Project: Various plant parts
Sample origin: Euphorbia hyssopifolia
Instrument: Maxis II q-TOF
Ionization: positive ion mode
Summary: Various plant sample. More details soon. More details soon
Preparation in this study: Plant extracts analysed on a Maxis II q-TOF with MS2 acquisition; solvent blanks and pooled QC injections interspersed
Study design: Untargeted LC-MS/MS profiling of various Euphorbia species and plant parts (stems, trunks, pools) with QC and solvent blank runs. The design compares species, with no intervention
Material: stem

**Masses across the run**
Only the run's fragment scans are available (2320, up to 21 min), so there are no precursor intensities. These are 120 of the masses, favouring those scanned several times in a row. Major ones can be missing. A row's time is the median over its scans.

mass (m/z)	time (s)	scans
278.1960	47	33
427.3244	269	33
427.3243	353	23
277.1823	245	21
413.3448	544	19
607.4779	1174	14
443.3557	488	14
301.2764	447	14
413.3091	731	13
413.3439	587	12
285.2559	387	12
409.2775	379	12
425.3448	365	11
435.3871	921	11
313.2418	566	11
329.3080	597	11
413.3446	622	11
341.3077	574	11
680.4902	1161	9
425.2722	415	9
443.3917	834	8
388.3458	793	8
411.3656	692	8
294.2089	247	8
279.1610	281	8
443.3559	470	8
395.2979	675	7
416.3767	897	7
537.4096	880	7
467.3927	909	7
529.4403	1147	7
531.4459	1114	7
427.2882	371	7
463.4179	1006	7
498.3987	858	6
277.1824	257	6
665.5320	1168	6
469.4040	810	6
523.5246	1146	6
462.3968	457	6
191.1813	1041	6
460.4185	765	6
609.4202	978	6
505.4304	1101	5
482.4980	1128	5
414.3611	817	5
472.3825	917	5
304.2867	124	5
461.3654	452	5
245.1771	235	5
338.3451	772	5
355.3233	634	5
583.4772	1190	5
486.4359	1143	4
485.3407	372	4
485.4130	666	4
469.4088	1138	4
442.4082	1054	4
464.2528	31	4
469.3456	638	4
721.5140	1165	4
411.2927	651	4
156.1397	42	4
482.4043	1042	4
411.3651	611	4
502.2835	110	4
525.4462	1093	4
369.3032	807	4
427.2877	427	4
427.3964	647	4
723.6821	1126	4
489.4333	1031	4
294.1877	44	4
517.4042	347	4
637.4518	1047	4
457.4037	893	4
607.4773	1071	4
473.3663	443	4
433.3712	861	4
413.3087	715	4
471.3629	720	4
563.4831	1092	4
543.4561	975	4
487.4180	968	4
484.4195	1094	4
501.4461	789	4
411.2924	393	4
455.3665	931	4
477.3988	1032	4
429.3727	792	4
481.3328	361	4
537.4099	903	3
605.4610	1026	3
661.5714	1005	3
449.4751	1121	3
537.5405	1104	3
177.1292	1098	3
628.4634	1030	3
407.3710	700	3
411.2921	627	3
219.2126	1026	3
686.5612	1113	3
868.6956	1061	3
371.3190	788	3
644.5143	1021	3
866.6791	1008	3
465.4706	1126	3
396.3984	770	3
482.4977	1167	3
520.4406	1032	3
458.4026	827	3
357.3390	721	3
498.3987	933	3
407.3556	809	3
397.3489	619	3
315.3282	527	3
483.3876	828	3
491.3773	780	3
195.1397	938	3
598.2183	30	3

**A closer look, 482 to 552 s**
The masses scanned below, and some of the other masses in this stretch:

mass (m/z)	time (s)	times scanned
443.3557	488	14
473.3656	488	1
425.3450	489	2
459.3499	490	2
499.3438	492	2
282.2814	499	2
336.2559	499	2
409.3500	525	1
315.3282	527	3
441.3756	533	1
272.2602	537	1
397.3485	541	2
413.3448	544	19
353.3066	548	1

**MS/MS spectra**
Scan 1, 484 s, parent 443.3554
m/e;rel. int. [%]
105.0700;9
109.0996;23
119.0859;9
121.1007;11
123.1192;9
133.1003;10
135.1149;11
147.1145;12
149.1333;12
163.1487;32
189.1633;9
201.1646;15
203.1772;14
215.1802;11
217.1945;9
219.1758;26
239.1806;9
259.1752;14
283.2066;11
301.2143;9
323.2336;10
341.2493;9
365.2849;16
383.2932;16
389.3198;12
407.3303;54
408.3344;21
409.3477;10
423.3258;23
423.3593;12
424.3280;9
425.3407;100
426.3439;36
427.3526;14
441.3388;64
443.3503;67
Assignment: Best ion formula, uncertain: C29H47O3+. This scan alone may not settle the call.
Fragment ions: 105.0700: C8H9+; 119.0859: C9H11+; 133.1003: C10H13+; 189.1633: C14H21+; 201.1646: C15H21+; 215.1802: C16H23+; 217.1945: C16H25+; 283.2066: C20H27O+ loss of C9H20O2; 365.2849: C26H37O+; 383.2932: C26H39O2+ loss of C3H8O; 389.3198: C29H41+ loss of 3 H2O; 407.3303: C29H43O+ loss of 2 H2O; 425.3407: C29H45O2+ loss of H2O; 443.3503: C29H47O3+ precursor

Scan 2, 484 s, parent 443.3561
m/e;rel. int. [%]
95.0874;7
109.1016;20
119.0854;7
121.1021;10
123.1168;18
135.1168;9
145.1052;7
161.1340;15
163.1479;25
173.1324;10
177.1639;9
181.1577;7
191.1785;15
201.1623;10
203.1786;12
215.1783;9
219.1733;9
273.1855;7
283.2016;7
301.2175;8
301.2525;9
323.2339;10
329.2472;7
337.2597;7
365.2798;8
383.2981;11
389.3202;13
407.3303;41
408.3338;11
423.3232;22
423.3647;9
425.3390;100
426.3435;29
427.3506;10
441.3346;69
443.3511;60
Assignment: Likely formula C29H46O3 ([M+H]+, ion C29H47O3+).

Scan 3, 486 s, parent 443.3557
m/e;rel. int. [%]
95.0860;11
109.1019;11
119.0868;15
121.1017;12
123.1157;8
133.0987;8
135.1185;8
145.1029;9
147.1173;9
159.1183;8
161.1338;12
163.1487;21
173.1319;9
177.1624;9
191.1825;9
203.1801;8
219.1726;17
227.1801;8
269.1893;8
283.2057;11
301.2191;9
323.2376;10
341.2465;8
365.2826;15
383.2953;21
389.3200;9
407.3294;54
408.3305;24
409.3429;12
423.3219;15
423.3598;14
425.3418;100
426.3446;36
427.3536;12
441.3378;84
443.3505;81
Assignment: Likely formula C29H46O3 ([M+H]+, ion C29H47O3+).
Fragment ions: 95.0860: C7H11+; 109.1019: C8H13+; 173.1319: C13H17+; 227.1801: C17H23+; 269.1893: C19H25O+ loss of C10H22O2; 283.2057: C20H27O+ loss of C9H20O2; 341.2465: C23H33O2+ loss of C6H14O; 365.2826: C26H37O+; 383.2953: C26H39O2+ loss of C3H8O; 389.3200: C29H41+ loss of 3 H2O; 407.3294: C29H43O+ loss of 2 H2O; 425.3418: C29H45O2+ loss of H2O; 443.3505: C29H47O3+ precursor

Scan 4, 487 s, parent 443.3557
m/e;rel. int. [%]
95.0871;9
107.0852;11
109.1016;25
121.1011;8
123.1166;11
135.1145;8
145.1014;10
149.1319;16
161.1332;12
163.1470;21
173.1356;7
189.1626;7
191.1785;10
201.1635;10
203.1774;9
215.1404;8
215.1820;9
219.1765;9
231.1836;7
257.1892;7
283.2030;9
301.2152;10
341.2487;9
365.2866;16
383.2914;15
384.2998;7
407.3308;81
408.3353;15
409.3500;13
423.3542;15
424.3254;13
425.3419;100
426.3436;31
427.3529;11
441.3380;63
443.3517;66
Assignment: The ion is C29H47O3+.
Fragment ions: 107.0852: C8H11+; 109.1016: C8H13+; 145.1014: C11H13+; 161.1332: C12H17+; 191.1785: C14H23+; 201.1635: C15H21+; 257.1892: C18H25O+ loss of C11H22O2; 301.2152: C20H29O2+ loss of C9H18O; 341.2487: C23H33O2+ loss of C6H14O; 407.3308: C29H43O+ loss of 2 H2O; 425.3419: C29H45O2+ loss of H2O; 443.3517: C29H47O3+ precursor

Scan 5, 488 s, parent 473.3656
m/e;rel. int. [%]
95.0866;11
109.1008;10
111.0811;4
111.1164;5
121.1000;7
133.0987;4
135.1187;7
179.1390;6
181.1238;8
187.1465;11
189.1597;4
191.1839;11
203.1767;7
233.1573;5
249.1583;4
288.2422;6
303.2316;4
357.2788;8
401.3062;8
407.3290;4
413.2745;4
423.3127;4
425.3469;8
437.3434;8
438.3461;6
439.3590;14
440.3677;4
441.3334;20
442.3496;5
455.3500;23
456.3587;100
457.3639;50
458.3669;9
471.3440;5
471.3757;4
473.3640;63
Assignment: The ion is C30H49O4+.
Fragment ions: 109.1008: C8H13+; 111.1164: C8H15+; 303.2316: C20H31O2+ loss of C10H18O2; 357.2788: C24H37O2+ loss of C6H12O2; 401.3062: C26H41O3+ loss of C4H8O; 437.3434: C30H45O2+ loss of 2 H2O; 455.3500: C30H47O3+ loss of H2O; 456.3587: C30H48O3+•; 473.3640: C30H49O4+ precursor

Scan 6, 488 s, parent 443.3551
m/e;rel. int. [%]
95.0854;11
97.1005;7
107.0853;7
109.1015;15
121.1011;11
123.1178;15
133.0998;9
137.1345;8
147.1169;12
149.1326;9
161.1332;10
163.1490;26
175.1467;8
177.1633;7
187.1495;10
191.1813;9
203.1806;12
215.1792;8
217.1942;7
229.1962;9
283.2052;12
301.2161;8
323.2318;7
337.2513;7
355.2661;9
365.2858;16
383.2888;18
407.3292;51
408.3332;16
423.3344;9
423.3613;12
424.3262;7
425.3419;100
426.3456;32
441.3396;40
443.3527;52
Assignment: The ion is C29H47O3+. This ion alone may not settle the call.
Fragment ions: 95.0854: C7H11+; 97.1005: C7H13+; 107.0853: C8H11+; 109.1015: C8H13+; 161.1332: C12H17+; 177.1633: C13H21+; 215.1792: C16H23+; 217.1942: C16H25+; 229.1962: C17H25+; 283.2052: C20H27O+ loss of C9H20O2; 301.2161: C20H29O2+ loss of C9H18O; 407.3292: C29H43O+ loss of 2 H2O; 425.3419: C29H45O2+ loss of H2O; 443.3527: C29H47O3+ precursor

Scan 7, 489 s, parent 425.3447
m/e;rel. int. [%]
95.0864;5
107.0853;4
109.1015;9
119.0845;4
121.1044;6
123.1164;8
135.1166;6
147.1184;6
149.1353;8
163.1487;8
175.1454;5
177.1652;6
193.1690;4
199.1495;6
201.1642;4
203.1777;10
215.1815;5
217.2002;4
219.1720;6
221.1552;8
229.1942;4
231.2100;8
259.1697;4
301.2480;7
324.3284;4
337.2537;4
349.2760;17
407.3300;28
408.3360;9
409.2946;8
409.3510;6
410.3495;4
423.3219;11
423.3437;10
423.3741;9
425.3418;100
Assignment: Comes out with scan 2, and together they fit one molecule, C29H46O3, as [M+H]+ there and [M+H-H2O]+ here. So this ion is probably C29H45O2+.

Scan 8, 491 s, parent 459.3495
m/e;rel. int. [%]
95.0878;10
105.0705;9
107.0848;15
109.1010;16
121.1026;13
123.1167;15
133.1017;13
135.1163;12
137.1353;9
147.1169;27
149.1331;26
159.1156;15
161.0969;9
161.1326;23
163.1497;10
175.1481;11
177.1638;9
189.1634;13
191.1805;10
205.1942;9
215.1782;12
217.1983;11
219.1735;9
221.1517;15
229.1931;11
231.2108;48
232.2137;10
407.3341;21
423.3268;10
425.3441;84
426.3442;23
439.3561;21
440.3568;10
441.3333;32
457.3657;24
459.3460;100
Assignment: Likely formula C29H46O4 ([M+H]+, ion C29H47O4+).

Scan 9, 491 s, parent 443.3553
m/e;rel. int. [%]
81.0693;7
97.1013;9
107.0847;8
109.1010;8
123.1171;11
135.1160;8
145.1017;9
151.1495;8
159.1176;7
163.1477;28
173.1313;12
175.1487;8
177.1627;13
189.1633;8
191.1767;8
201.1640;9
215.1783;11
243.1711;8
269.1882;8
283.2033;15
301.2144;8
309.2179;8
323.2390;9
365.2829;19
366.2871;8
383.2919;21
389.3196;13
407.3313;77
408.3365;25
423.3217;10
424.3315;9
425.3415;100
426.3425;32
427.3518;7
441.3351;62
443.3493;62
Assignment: The ion is C29H47O3+.
Fragment ions: 81.0693: C6H9+; 97.1013: C7H13+; 107.0847: C8H11+; 109.1010: C8H13+; 145.1017: C11H13+; 159.1176: C12H15+; 175.1487: C13H19+; 189.1633: C14H21+; 201.1640: C15H21+; 215.1783: C16H23+; 365.2829: C26H37O+; 389.3196: C29H41+ loss of 3 H2O; 407.3313: C29H43O+ loss of 2 H2O; 425.3415: C29H45O2+ loss of H2O; 443.3493: C29H47O3+ precursor

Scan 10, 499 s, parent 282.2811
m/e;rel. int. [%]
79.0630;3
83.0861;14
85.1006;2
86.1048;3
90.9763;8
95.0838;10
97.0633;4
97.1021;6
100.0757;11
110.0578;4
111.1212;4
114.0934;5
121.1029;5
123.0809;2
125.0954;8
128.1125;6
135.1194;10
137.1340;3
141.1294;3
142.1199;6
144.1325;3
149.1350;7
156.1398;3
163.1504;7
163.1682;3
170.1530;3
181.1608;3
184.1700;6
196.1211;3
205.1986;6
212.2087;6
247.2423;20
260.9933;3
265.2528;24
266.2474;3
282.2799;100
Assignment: Probably FA 18:1 amide, C18H35NO, as [M+H]+.

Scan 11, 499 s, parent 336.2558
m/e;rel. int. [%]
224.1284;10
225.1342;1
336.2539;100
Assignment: The ion is C20H34NO3+.
Fragment ions: 224.1284: C12H18NO3+ loss of C8H16; 336.2539: C20H34NO3+ precursor

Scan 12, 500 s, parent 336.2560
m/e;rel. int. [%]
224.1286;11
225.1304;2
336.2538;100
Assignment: The ion is C20H34NO3+.
Fragment ions: 224.1286: C12H18NO3+ loss of C8H16; 336.2538: C20H34NO3+ precursor

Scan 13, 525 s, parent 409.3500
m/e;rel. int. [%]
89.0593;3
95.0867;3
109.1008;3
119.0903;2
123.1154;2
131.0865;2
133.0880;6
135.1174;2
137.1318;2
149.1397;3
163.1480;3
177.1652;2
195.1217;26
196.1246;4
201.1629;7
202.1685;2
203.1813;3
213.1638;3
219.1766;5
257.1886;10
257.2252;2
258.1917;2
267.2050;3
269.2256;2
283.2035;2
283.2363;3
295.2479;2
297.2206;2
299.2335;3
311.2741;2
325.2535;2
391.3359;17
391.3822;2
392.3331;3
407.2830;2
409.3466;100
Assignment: Best ion formula, uncertain: C29H45O+.

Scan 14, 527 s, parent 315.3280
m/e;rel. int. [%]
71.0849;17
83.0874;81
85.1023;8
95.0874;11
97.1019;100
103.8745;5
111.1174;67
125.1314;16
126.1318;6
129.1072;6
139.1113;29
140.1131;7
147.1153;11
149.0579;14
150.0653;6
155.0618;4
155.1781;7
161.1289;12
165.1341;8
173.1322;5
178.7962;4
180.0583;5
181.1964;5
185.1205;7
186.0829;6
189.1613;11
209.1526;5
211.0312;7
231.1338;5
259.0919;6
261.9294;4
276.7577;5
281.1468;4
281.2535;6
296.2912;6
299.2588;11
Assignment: Best ion formula, uncertain: C20H43O2+.

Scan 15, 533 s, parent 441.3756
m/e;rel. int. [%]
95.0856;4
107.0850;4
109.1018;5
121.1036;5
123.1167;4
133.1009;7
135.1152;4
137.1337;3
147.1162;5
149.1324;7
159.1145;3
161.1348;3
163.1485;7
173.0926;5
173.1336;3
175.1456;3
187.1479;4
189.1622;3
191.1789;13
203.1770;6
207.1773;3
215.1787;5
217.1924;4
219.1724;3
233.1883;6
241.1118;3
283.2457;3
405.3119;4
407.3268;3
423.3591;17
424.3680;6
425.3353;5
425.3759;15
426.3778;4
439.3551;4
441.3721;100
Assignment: The ion is C30H49O2+.

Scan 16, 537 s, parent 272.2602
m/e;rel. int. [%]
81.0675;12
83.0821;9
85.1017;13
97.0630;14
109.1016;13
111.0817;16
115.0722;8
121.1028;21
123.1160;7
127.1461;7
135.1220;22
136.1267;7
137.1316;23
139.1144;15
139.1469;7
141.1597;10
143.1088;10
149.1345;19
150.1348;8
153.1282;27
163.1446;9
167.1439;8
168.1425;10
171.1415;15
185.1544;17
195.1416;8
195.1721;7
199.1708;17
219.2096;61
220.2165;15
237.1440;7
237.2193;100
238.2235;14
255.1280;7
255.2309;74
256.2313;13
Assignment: The ion is C16H34NO2+. This scan alone may not settle the call.

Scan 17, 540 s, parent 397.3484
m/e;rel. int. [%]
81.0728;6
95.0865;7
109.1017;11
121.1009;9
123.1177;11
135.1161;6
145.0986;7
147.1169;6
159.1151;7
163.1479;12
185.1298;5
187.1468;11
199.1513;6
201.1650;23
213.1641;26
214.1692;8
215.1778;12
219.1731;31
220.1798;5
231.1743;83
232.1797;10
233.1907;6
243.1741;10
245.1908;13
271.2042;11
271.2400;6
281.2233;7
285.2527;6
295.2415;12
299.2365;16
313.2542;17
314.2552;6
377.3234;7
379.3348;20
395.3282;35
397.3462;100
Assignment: The ion is C28H45O+. Class: Steroids and steroid derivatives.
Candidates for C28H44O [M+H]+, with the chance of each: 0.12 C=C(CCC(C)C1CCC2C3=C(CCC21C)C1(C)CCC(O)CC1=CC3)C(C)C; 0.88 not listed
Fragment ions: 95.0865: C7H11+; 109.1017: C8H13+; 213.1641: C16H21+ loss of C12H24O; 231.1743: C16H23O+ loss of C12H22; 233.1907: C16H25O+ loss of C12H20; 243.1741: C17H23O+ loss of C11H22; 245.1908: C17H25O+ loss of C11H20; 295.2415: C22H31+ loss of C6H14O; 299.2365: C21H31O+ loss of C7H14; 379.3348: C28H43+ loss of H2O; 397.3462: C28H45O+ precursor

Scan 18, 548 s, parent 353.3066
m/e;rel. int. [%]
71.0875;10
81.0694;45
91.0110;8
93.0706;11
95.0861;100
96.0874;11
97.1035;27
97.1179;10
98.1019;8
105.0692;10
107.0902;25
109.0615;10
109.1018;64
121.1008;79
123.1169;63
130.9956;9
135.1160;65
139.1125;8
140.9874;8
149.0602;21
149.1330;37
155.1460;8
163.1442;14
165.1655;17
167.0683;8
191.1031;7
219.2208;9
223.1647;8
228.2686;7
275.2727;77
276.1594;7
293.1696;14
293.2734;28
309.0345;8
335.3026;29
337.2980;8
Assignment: Small ions: 109.1018 C8H13+, 105.0692 C8H9+, 95.0861 C7H11+, 93.0706 C7H9+, 81.0694 C6H9+. Candidate ion formulas, none certain: C22H41O3+ 0.45.

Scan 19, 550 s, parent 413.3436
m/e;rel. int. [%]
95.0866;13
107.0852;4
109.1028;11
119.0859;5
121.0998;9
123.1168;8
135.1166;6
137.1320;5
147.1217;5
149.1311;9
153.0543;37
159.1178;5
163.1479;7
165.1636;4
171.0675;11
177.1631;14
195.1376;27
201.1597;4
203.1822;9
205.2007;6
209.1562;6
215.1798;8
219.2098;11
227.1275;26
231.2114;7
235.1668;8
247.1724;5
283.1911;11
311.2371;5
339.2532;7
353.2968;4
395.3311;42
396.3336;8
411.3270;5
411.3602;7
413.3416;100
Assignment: Neutral losses: H2O to 395.3311. Small ions: 165.1636 C12H21+, 137.1320 C10H17+, 119.0859 C9H11+, 107.0852 C8H11+.

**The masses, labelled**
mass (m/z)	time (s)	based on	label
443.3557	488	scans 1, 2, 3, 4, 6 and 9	probably C29H46O3 [M+H]+
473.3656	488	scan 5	C30H49O4+
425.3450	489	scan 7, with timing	probably [M+H-H2O]+ of the molecule that gives 443.3557 (C29H46O3)
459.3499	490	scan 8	probably C29H46O4 [M+H]+
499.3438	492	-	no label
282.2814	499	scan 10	likely FA 18:1 amide, C18H35NO [M+H]+, usually a lab contaminant
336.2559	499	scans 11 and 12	C20H34NO3+
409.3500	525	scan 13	tentatively C29H45O+
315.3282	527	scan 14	tentatively C20H43O2+
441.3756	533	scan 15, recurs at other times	probably C30H49O2+ (perhaps background, or a peak's tail)
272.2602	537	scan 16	probably C16H34NO2+
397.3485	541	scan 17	C28H45O+
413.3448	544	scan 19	no label
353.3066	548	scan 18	no label

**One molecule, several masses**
- At 488 s, 2 masses probably come from one molecule, C29H46O3: 443.3557 [M+H]+ and 425.3450 [M+H-H2O]+.